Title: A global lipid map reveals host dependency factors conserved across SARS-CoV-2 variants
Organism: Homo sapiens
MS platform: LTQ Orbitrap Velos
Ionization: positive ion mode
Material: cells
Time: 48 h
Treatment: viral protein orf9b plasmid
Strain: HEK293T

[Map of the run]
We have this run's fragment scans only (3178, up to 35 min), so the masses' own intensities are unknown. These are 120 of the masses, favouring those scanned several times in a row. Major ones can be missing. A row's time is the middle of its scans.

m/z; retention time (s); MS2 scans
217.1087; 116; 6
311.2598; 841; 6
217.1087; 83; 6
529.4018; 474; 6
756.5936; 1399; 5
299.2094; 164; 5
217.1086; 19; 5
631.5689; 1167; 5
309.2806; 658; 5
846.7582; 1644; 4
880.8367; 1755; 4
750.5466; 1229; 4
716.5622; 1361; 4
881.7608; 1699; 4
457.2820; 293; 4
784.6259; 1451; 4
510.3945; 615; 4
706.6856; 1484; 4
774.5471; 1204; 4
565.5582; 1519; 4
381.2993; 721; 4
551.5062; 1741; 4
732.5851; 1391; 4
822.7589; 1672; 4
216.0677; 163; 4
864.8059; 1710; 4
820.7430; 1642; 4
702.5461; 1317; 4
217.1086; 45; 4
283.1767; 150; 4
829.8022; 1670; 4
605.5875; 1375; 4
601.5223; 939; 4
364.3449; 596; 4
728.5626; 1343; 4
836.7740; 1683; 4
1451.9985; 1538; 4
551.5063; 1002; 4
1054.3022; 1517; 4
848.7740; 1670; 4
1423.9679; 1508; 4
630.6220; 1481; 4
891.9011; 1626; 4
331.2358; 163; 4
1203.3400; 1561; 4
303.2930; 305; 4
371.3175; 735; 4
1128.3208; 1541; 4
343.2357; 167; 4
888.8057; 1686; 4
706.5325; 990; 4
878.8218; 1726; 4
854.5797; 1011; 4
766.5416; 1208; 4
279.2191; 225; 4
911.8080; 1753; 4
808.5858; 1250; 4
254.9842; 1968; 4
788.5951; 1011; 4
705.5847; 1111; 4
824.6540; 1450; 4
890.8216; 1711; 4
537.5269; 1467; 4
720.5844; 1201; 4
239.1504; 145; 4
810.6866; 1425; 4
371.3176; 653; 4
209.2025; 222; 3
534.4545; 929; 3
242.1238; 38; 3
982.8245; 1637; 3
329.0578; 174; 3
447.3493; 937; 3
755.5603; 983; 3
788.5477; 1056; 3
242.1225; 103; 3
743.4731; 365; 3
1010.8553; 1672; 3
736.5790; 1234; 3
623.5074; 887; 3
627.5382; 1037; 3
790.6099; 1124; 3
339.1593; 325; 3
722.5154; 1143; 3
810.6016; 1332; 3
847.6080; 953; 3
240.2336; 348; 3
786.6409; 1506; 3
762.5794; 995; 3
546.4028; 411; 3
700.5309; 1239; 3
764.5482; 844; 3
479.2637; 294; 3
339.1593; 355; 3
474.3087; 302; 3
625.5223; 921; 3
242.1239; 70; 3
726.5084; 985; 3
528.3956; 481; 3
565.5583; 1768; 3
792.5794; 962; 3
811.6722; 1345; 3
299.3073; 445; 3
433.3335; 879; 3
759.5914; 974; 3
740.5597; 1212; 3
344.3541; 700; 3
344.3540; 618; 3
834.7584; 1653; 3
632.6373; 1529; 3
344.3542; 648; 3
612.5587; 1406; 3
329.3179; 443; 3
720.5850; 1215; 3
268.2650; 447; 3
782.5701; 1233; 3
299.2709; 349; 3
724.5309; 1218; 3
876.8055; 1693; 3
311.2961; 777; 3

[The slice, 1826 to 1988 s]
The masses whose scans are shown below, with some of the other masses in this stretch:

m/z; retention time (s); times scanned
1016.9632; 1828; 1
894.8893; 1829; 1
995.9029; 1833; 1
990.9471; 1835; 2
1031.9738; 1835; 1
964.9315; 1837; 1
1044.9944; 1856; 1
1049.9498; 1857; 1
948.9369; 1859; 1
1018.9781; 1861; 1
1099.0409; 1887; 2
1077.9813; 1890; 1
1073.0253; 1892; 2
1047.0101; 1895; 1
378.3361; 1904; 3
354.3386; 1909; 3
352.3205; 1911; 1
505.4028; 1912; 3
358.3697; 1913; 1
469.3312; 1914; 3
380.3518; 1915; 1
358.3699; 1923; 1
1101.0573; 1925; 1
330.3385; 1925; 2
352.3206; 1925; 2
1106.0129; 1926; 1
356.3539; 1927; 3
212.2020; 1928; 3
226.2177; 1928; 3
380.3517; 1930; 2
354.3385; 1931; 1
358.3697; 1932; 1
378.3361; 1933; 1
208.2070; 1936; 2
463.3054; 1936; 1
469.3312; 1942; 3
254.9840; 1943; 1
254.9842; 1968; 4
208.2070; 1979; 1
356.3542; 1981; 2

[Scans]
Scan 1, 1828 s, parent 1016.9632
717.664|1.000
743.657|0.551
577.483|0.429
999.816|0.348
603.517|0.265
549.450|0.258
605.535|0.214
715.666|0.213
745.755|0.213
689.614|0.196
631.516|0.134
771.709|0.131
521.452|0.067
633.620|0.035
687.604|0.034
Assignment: Ion formula C65H126NO6+; adduct and structure open.

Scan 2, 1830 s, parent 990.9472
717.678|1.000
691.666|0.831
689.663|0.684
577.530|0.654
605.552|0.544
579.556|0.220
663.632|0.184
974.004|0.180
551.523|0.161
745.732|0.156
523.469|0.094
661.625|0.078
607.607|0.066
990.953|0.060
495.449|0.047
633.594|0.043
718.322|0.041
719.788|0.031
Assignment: Assigned product ions: 717.678 C47H89O4+, 691.666 C45H87O4+, 663.632 C43H83O4+, 607.607 C40H79O3+, 605.552 C39H73O4+. triacylglycerol; TG 60:1; C63H120O6; [M+NH4]+. Only the total of carbons and double bonds is known.

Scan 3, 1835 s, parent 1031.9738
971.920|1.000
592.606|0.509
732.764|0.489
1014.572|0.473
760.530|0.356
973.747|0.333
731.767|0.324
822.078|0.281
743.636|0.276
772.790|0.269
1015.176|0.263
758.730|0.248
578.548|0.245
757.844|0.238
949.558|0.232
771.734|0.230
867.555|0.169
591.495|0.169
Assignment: Best ion formula, uncertain: C65H127N2O6+. Another ion of the same compound would help confirm this.

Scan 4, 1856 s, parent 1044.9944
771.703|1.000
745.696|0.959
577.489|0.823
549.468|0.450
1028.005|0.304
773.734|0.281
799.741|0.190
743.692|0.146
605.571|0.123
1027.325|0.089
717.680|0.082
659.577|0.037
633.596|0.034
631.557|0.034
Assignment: Ion formula C67H130NO6+; adduct and structure open.

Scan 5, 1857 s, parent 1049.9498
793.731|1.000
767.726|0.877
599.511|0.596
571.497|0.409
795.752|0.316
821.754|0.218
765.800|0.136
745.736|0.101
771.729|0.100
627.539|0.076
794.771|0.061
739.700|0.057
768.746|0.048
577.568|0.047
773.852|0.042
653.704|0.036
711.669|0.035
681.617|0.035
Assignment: Best ion formula, uncertain: C67H126NaO6+. Another ion of the same compound would help confirm this.

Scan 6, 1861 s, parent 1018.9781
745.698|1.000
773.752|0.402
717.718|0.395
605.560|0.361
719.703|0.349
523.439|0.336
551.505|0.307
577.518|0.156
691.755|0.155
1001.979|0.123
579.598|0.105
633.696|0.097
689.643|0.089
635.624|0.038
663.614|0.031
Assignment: Ion formula C65H128NO6+; adduct and structure open.

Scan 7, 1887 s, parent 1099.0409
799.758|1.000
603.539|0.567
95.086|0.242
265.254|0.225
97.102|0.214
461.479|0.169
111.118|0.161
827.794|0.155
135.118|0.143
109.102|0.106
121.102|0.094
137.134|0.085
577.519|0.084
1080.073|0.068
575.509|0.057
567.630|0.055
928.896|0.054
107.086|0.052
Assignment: Likely formula C71H132O6 ([M+NH4]+, ion C71H136NO6+). (p = 0.96) Likely class: Glycerolipids.

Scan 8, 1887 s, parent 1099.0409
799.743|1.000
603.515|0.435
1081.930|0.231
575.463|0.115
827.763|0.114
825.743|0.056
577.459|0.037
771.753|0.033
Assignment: Best ion formula, uncertain: C71H136NO6+.

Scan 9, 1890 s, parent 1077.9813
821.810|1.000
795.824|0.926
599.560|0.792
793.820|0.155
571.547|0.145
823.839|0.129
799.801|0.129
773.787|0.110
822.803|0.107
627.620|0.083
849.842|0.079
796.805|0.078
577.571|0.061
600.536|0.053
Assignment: Best ion formula, uncertain: C69H130NaO6+. Another ion of the same compound would help confirm this.

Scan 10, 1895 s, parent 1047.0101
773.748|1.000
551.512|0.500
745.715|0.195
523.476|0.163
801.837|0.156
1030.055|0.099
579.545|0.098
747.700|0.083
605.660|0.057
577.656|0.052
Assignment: Best ion formula, uncertain: C67H132NO6+. A better scan would help confirm this.

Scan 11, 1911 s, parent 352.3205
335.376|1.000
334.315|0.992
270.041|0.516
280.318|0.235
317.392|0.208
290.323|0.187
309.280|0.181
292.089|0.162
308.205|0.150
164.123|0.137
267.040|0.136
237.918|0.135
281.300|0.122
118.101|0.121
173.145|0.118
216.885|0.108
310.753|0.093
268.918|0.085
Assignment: Best ion formula, uncertain: C20H43NNaO2+. Another ion of the same compound would help confirm this. Much of the strong signal is not assigned to this ion.

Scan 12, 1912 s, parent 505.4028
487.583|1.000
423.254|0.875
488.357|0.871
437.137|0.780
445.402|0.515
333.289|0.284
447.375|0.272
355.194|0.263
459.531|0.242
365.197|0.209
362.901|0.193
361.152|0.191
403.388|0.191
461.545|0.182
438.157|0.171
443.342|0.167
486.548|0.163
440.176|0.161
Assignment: Best ion formula, uncertain: C30H53N2O4+. A better scan would help confirm this. Much of the strong signal is not assigned to this ion.

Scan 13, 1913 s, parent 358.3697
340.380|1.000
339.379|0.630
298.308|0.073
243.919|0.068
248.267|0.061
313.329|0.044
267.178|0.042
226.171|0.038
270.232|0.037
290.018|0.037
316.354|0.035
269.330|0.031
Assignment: Ion formula C22H48NO2+; adduct and structure open. A better scan would help confirm this.

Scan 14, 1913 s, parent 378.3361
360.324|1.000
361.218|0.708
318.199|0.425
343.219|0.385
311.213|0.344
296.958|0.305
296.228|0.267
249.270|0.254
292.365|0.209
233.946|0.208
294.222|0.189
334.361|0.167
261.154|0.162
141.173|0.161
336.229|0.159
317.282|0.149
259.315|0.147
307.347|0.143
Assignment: Best ion formula, uncertain: C22H45NNaO2+. Another ion of the same compound would help confirm this. Much of the strong signal is not assigned to this ion.

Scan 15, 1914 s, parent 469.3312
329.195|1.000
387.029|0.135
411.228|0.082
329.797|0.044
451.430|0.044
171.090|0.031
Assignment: Ion formula C28H46NaO4+; adduct and structure open. A better scan would help confirm this. Much of the strong signal is not assigned to this ion.

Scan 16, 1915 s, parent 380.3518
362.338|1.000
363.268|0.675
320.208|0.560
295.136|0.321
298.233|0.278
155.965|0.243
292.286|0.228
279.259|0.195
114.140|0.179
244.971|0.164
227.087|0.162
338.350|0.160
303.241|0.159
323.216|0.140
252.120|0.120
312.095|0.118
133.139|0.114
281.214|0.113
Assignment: Best ion formula, uncertain: C22H47NNaO2+. Another ion of the same compound would help confirm this.

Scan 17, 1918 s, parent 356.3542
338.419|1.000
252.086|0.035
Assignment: Ion formula C22H46NO2+; adduct and structure open. Much of the strong signal is not assigned to this ion.

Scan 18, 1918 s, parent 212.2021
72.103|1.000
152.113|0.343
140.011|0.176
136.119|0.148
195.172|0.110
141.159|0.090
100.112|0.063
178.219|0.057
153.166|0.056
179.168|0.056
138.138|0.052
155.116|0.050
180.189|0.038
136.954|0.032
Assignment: Best ion formula, uncertain: C13H26NO+. Much of the strong signal is not assigned to this ion.

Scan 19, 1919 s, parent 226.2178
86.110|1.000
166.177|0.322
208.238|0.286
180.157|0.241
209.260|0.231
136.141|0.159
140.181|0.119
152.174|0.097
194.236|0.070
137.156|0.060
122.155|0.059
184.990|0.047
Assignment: Best ion formula, uncertain: C14H28NO+. A better scan would help confirm this. Much of the strong signal is not assigned to this ion.

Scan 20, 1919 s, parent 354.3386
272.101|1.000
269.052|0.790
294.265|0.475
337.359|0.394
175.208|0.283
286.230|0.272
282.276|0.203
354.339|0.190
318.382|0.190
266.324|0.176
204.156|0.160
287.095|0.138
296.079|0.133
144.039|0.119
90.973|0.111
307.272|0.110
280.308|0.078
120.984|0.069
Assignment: Best ion formula, uncertain: C22H44NO2+. A better scan would help confirm this. Much of the strong signal is not assigned to this ion.

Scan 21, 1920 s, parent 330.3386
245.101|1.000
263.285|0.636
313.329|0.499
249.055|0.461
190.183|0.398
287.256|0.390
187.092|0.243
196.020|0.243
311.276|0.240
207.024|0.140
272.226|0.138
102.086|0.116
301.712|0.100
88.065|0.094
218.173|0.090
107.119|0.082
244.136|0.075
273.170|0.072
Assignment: Best ion formula, uncertain: C20H44NO2+. Much of the strong signal is not assigned to this ion.

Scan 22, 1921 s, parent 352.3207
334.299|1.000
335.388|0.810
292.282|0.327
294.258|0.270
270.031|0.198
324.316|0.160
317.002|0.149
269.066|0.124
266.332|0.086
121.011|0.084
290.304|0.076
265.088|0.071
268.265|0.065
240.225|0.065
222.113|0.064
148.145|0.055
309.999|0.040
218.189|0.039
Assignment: Ion formula C20H43NNaO2+; adduct and structure open. Another ion of the same compound would help confirm this. Much of the strong signal is not assigned to this ion.

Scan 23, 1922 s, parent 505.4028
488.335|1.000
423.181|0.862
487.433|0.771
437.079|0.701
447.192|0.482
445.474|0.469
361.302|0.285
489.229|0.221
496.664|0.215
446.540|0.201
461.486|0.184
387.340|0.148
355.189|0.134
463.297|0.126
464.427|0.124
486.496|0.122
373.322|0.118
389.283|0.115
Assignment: Best ion formula, uncertain: C30H53N2O4+. A better scan would help confirm this. Much of the strong signal is not assigned to this ion.

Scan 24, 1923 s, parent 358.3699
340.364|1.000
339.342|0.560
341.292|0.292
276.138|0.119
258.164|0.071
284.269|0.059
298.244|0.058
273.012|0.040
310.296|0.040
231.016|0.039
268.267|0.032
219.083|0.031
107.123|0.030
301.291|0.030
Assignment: Best ion formula, uncertain: C22H48NO2+.

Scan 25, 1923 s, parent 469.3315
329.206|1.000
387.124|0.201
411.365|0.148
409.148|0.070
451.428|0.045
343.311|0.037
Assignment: Best ion formula, uncertain: C28H46NaO4+. A better scan would help confirm this.

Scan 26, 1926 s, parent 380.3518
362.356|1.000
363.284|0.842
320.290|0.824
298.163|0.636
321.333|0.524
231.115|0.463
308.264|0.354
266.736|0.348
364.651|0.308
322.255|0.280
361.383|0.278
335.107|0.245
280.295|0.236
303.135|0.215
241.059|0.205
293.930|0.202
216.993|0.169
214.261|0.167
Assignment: Ion formula C22H47NNaO2+; adduct and structure open. Another ion of the same compound would help confirm this. Much of the strong signal is not assigned to this ion.

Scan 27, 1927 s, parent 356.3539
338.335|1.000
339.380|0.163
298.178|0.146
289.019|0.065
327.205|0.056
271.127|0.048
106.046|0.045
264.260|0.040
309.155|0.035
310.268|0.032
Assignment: Ion formula C22H46NO2+; adduct and structure open. Much of the strong signal is not assigned to this ion.

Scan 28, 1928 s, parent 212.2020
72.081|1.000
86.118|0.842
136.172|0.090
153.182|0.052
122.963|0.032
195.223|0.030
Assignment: Ion formula C13H26NO+; adduct and structure open. (p = 0.90)

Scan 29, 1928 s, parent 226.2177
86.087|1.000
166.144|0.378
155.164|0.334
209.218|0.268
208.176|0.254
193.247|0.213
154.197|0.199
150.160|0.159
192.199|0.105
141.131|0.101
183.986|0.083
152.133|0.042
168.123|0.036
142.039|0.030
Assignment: Best ion formula, uncertain: C14H28NO+. A better scan would help confirm this. Much of the strong signal is not assigned to this ion.

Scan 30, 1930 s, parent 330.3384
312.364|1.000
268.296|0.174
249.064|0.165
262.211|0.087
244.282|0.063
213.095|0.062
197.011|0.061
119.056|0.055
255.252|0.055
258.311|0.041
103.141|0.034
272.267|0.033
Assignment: Best ion formula, uncertain: C20H44NO2+. Much of the strong signal is not assigned to this ion.

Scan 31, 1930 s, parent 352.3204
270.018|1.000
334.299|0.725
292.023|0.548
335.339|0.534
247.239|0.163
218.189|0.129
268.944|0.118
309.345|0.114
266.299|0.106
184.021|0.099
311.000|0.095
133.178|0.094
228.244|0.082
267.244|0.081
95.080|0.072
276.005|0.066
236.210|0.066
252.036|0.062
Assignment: Best ion formula, uncertain: C20H43NNaO2+. Another ion of the same compound would help confirm this. Much of the strong signal is not assigned to this ion.

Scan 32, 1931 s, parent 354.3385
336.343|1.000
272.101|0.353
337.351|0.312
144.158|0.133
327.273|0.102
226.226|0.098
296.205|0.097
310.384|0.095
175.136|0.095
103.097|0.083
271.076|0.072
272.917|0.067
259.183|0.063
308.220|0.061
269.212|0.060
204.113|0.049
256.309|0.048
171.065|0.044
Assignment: Best ion formula, uncertain: C22H44NO2+. A better scan would help confirm this. Much of the strong signal is not assigned to this ion.

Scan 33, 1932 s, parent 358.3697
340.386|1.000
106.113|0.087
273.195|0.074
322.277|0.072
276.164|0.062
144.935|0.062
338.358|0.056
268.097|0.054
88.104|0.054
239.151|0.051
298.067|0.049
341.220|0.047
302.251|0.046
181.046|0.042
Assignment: Best ion formula, uncertain: C22H48NO2+.

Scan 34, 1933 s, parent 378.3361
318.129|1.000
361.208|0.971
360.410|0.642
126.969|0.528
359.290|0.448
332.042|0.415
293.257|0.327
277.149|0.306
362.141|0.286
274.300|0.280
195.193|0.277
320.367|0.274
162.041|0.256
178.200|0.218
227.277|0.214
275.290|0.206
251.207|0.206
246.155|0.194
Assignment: Ion formula C22H45NNaO2+; adduct and structure open. Another ion of the same compound would help confirm this. Much of the strong signal is not assigned to this ion.

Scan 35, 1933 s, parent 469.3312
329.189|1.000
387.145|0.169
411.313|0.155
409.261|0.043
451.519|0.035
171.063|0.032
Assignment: Best ion formula, uncertain: C28H46NaO4+. A better scan would help confirm this. Much of the strong signal is not assigned to this ion.

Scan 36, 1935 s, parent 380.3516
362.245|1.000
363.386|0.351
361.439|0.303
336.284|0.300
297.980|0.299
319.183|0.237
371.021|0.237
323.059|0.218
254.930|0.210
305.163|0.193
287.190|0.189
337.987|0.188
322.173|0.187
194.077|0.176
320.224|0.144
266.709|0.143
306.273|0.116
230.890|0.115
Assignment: Best ion formula, uncertain: C22H47NNaO2+. Another ion of the same compound would help confirm this. Much of the strong signal is not assigned to this ion.

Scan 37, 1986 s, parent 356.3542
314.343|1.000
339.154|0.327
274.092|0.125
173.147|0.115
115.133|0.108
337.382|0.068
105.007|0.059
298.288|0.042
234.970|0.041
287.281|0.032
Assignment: Ion formula C22H46NO2+; adduct and structure open. (p = 0.96)

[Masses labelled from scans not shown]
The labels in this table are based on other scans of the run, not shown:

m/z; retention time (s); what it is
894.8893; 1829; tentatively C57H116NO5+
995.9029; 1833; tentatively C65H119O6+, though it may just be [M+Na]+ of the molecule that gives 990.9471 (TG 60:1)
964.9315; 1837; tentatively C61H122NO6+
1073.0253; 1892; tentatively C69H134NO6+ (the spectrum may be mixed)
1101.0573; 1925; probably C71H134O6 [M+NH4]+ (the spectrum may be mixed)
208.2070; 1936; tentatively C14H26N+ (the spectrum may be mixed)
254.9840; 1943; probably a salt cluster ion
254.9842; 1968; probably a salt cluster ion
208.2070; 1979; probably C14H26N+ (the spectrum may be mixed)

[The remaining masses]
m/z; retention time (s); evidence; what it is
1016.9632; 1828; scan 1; probably C65H126NO6+
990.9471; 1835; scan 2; TG 60:1, C63H120O6 [M+NH4]+
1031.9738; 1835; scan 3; tentatively C65H127N2O6+
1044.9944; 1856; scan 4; probably C67H130NO6+
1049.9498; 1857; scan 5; tentatively C67H126NaO6+
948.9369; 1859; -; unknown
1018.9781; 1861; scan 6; probably C65H128NO6+
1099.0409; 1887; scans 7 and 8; probably C71H132O6 [M+NH4]+
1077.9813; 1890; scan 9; tentatively C69H130NaO6+
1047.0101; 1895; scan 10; tentatively C67H132NO6+
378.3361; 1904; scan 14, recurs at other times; tentatively C22H45NNaO2+ (the spectrum may be mixed) (perhaps background, or a peak's tail)
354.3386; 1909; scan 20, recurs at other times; tentatively C22H44NO2+ (the spectrum may be mixed) (perhaps background, or a peak's tail)
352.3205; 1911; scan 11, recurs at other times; tentatively C20H43NNaO2+ (the spectrum may be mixed) (perhaps background, or a peak's tail)
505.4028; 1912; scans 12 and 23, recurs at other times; tentatively C30H53N2O4+ (the spectrum may be mixed) (perhaps background, or a peak's tail)
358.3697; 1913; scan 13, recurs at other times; probably C22H48NO2+ (perhaps background, or a peak's tail)
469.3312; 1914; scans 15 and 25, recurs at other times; probably C28H46NaO4+ (the spectrum may be mixed) (perhaps background, or a peak's tail)
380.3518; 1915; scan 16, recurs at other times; tentatively C22H47NNaO2+ (perhaps background, or a peak's tail)
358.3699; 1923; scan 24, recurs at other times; tentatively C22H48NO2+ (perhaps background, or a peak's tail)
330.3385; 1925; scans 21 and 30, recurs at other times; tentatively C20H44NO2+ (the spectrum may be mixed) (perhaps background, or a peak's tail)
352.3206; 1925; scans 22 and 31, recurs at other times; probably C20H43NNaO2+ (the spectrum may be mixed) (perhaps background, or a peak's tail)
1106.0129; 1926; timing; probably [M+Na]+ of the molecule that gives 1101.0573 (C71H134O6)
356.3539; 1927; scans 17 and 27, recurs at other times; probably C22H46NO2+ (the spectrum may be mixed) (perhaps background, or a peak's tail)
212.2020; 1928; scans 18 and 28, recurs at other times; tentatively C13H26NO+ (the spectrum may be mixed) (perhaps background, or a peak's tail)
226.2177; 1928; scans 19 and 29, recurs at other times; tentatively C14H28NO+ (the spectrum may be mixed) (perhaps background, or a peak's tail)
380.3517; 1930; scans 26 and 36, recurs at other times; probably C22H47NNaO2+ (the spectrum may be mixed) (perhaps background, or a peak's tail)
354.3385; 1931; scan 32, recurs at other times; tentatively C22H44NO2+ (the spectrum may be mixed) (perhaps background, or a peak's tail)
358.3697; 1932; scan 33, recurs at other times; tentatively C22H48NO2+ (perhaps background, or a peak's tail)
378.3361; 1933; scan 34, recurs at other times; probably C22H45NNaO2+ (the spectrum may be mixed) (perhaps background, or a peak's tail)
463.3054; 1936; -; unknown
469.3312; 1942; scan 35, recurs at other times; tentatively C28H46NaO4+ (the spectrum may be mixed) (perhaps background, or a peak's tail)
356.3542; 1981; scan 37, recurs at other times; C22H46NO2+ (perhaps background, or a peak's tail)

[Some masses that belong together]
- At 1925 s, 2 masses probably come from one molecule, C71H134O6: 1101.0573 [M+NH4]+ and 1106.0129 [M+Na]+.